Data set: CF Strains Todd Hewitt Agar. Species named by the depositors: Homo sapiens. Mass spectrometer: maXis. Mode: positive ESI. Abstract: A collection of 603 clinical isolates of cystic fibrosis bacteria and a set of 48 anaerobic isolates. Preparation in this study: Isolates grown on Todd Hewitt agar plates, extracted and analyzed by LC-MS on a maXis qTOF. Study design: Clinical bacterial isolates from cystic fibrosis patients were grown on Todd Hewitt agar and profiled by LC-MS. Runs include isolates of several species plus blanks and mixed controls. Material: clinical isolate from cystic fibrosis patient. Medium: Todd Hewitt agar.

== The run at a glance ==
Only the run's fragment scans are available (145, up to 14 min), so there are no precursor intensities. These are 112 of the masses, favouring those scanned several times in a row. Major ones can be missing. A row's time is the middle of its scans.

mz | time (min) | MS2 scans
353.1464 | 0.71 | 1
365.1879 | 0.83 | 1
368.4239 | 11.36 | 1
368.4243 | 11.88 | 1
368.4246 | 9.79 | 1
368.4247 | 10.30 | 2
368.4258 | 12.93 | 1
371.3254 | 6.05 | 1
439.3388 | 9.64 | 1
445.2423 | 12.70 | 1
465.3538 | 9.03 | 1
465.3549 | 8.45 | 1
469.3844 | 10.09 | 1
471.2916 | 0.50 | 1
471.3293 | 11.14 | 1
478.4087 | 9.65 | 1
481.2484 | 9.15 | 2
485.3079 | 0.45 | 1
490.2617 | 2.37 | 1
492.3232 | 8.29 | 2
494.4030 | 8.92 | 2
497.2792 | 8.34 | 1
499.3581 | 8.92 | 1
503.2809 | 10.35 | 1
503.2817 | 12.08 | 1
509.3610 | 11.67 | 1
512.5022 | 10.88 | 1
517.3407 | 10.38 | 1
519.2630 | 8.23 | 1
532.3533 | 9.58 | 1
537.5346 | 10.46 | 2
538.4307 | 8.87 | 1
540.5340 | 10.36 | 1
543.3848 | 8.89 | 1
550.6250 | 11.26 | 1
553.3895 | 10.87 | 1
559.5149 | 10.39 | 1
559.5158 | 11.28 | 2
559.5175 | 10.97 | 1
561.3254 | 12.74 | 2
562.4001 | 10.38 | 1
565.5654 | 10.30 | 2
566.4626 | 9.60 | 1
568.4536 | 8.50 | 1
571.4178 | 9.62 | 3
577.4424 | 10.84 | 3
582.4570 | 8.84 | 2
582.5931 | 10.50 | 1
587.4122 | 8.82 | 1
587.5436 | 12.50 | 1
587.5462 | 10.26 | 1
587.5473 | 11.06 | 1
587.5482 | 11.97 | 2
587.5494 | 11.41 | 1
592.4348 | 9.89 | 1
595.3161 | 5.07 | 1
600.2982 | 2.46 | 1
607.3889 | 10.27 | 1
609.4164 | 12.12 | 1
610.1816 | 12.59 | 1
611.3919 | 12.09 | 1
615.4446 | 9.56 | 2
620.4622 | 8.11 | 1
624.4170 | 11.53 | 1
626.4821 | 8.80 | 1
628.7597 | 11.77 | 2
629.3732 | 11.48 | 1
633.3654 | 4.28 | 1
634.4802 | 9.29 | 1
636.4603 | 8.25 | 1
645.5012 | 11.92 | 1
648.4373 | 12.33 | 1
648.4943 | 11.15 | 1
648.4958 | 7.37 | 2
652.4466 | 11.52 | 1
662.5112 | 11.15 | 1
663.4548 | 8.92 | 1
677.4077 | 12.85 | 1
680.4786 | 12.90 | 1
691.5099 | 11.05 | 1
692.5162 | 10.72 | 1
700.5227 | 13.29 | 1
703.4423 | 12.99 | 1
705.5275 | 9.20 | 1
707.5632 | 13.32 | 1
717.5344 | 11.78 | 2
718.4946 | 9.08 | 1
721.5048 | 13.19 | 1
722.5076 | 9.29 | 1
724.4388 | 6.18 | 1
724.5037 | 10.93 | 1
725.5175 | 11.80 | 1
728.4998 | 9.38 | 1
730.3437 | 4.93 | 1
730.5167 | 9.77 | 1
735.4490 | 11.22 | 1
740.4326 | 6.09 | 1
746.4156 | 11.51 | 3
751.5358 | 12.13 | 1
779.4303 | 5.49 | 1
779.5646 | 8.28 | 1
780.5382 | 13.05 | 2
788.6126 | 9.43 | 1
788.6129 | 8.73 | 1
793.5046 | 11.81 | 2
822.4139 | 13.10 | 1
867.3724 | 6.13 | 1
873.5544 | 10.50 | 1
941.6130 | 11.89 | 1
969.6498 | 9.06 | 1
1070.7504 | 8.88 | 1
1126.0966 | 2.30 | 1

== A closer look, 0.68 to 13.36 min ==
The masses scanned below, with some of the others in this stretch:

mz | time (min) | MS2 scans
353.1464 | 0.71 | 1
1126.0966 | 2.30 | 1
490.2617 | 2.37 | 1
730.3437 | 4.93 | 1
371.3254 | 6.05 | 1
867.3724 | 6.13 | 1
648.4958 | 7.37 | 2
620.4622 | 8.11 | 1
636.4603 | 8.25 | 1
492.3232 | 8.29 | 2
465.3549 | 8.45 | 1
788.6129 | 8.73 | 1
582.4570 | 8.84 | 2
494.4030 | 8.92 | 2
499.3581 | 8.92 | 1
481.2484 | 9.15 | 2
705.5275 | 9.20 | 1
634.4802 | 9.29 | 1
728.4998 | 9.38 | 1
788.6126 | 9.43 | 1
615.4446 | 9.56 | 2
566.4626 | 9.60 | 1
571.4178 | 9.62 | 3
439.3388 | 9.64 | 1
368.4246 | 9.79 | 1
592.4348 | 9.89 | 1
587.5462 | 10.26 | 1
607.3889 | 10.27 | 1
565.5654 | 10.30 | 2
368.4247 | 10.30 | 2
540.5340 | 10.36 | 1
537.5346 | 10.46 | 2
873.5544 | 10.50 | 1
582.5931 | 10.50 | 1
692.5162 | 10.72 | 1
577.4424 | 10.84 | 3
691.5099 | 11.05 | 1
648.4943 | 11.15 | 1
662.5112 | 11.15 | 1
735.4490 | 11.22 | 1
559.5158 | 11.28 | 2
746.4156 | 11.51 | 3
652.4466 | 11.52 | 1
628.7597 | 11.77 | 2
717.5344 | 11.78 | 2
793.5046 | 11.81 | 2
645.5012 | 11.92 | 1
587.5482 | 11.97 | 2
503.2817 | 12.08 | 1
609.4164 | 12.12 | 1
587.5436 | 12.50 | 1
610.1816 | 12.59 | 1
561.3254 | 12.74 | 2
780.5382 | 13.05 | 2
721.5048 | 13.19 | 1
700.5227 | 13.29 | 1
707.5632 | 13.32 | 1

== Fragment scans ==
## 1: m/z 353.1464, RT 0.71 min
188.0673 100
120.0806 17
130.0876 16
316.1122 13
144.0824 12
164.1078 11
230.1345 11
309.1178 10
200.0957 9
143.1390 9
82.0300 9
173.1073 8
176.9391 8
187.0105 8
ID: Small ions: 120.0806 C8H10N+.

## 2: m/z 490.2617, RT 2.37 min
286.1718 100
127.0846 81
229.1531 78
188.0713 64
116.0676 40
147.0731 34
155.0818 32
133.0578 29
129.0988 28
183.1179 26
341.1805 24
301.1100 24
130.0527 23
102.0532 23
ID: Small ions: 102.0532 C4H8NO2+.

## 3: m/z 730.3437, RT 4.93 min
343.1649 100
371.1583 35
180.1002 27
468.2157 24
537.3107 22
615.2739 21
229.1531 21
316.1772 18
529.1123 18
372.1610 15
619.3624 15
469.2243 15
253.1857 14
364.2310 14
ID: No annotation.

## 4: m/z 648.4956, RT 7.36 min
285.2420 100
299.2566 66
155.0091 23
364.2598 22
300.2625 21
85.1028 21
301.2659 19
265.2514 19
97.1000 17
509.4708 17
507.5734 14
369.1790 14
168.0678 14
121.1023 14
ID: C35H71NO7P+; most likely C35H70NO7P as [M+H]+. No structure assigned. Class: Glycerophospholipids.
Peak assignments: 364.2598 = C18H39NO4P+; 299.2566 = C18H35O3+; 285.2420 = C17H33O3+; 265.2514 = C18H33O+; 155.0091 = C3H8O5P+; 97.1000 = C7H13+

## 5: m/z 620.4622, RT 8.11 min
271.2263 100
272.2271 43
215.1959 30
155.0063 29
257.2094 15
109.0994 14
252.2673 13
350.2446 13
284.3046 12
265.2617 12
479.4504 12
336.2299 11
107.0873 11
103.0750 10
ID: Probably LPE 28:1, C33H66NO7P, as [M+H]+.
Peak assignments: 350.2446 = C17H37NO4P+; 271.2263 = C16H31O3+; 257.2094 = C15H29O3+; 252.2673 = C17H34N+; 103.0750 = C5H11O2+

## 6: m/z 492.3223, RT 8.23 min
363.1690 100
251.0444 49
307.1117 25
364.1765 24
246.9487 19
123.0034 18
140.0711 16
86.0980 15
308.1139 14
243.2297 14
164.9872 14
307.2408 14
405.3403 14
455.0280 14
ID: Tentative composition C28H47NO4P+. Another ion of the same compound would help confirm this.

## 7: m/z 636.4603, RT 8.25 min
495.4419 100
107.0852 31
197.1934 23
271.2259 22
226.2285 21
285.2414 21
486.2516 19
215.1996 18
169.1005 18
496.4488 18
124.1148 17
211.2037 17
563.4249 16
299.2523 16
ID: [M+H]+ of PE 28:0, C33H66NO8P (rule-based lipid annotation).
Peak assignments: 495.4419 = C31H59O4+; 285.2414 = C17H33O3+; 271.2259 = C16H31O3+; 215.1996 = C13H27O2+; 211.2037 = C14H27O+; 169.1005 = C13H13+; 107.0852 = C8H11+

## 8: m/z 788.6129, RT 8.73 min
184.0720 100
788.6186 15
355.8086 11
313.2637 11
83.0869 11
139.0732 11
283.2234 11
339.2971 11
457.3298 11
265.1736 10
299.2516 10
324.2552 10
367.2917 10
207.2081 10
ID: phosphatidylcholine; PC 36:1; C44H86NO8P; [M+H]+.
Peak assignments: 788.6186 = precursor; 184.0720 = C5H15NO4P+

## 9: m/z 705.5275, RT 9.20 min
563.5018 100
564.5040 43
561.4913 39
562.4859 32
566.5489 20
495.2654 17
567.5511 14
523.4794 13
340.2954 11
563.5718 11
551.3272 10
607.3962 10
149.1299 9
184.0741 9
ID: Unknown.

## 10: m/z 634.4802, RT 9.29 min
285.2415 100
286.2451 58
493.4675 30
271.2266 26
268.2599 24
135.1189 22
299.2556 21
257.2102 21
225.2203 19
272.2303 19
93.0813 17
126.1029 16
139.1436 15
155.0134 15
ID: Probably PE O-29:1, C34H68NO7P, as [M+H]+.

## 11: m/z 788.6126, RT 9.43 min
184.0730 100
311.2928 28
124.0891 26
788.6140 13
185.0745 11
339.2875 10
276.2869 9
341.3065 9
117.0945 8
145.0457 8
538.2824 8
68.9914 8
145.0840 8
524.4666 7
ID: Fragments are those of a phosphatidylcholine. Mass fits PC 36:1, C44H86NO8P, as [M+H]+.
Peak assignments: 788.6140 = precursor; 524.4666 = C32H62NO4+; 339.2875 = C21H39O3+; 311.2928 = C20H39O2+; 184.0730 = C5H15NO4P+

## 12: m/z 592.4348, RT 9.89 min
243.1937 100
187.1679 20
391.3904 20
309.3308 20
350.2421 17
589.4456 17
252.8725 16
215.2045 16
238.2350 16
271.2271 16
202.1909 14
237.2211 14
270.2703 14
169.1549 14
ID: Tentative composition C31H63NO7P+.

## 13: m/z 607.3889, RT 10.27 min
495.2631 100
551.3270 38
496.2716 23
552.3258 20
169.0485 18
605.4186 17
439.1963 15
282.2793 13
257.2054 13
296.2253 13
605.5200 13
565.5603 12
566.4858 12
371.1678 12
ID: Precursor loses C4H8 to 551.3270.

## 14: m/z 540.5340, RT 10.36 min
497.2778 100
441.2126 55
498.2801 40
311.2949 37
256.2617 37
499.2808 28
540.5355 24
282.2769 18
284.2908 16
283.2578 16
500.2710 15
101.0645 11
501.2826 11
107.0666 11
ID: Tentative composition C34H70NO3+. Much of the strong signal is not assigned to this ion.

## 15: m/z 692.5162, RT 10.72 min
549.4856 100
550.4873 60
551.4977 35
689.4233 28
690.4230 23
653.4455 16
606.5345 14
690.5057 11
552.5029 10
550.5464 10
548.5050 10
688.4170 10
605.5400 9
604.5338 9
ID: A weak lead: PE 32:0, C37H74NO8P, [M+H]+. This scan alone may not settle the call.
Peak assignments: 551.4977 = C35H67O4+; 549.4856 = C35H65O4+; 548.5050 = C35H66NO3+

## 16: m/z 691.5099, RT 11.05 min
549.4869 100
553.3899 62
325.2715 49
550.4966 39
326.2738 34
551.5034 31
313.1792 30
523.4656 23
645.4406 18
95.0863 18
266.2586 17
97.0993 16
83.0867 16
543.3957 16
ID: Small ions: 95.0863 C7H11+.

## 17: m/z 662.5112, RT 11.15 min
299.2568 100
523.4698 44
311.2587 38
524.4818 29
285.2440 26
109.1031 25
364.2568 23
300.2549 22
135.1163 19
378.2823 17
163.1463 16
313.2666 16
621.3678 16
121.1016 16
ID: Tentative composition C36H73NO7P+.
Peak assignments: 523.4698 = C33H63O4+; 311.2587 = C19H35O3+; 300.2549 = C17H34NO3+; 299.2568 = C18H35O3+; 163.1463 = C12H19+; 135.1163 = C10H15+; 121.1016 = C9H13+

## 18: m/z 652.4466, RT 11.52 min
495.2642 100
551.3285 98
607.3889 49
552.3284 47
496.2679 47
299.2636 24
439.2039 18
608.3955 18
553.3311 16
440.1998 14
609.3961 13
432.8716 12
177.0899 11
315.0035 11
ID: Precursor loses C2H7N to 607.3889.

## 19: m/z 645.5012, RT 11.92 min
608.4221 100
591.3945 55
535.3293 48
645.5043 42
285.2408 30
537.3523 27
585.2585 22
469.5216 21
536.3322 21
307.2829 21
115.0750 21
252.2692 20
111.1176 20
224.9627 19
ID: Small ions: 111.1176 C8H15+.

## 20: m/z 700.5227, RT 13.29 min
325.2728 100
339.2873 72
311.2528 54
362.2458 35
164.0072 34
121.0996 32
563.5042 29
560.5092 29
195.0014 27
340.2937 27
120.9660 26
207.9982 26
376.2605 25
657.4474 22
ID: No annotation.

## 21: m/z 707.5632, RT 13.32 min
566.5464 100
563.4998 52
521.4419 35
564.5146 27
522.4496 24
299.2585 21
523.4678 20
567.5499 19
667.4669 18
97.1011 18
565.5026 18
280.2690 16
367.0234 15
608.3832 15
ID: Precursor loses C2H8NO4P to 566.5464. Small ions: 97.1011 C7H13+.

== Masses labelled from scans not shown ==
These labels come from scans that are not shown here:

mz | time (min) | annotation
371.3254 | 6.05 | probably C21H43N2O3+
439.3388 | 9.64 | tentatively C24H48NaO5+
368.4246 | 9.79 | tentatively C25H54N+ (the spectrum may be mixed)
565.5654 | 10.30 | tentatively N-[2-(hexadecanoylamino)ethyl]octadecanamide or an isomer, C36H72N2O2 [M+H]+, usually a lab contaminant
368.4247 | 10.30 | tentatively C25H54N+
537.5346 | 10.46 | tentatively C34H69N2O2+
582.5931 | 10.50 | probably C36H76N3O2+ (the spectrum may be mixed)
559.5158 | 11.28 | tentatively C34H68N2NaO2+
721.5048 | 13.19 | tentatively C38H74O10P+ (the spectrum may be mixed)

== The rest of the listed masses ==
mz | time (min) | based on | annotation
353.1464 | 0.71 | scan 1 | unassigned
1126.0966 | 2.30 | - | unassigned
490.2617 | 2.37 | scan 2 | unassigned
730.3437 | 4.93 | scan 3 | unassigned
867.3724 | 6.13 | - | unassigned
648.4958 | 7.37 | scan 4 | probably C35H70NO7P [M+H]+
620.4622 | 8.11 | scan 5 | likely LPE 28:1, C33H66NO7P [M+H]+
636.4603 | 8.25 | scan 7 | PE 28:0, C33H66NO8P [M+H]+
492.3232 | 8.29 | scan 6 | tentatively C28H47NO4P+
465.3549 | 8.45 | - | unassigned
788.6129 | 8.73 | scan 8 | PC 36:1, C44H86NO8P [M+H]+
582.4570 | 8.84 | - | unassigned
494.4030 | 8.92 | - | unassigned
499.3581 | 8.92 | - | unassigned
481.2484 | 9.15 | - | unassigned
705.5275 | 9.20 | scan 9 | unassigned
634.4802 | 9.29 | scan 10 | likely PE O-29:1, C34H68NO7P [M+H]+
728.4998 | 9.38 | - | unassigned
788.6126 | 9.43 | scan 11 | PC 36:1, C44H86NO8P [M+H]+
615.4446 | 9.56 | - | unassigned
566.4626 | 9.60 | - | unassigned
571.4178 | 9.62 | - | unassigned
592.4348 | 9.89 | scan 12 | tentatively C31H63NO7P+
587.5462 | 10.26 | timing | probably [M+Na]+ of the molecule that gives 565.5654 (tentatively N-[2-(hexadecanoylamino)ethyl]octadecanamide or an isomer), usually a lab contaminant
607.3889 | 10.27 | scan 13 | unassigned
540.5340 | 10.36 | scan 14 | tentatively C34H70NO3+ (the spectrum may be mixed)
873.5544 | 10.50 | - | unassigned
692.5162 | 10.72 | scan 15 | tentatively PE 32:0, C37H74NO8P [M+H]+
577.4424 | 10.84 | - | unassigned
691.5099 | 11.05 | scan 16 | unassigned
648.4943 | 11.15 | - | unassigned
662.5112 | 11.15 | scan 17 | tentatively C36H73NO7P+
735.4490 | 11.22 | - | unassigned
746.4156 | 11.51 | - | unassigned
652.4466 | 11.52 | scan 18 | unassigned
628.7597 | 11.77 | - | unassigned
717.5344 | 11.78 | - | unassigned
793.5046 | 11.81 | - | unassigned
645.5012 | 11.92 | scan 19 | unassigned
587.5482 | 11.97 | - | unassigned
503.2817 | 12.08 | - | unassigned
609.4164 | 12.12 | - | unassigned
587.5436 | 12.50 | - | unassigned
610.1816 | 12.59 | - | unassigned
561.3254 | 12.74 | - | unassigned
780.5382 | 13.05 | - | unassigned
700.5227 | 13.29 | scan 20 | unassigned
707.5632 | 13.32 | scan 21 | unassigned

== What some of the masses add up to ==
- At 10.30 min, 2 masses probably come from one molecule, tentatively N-[2-(hexadecanoylamino)ethyl]octadecanamide or an isomer (C36H72N2O2), usually a lab contaminant: 565.5654 [M+H]+ and 587.5462 [M+Na]+.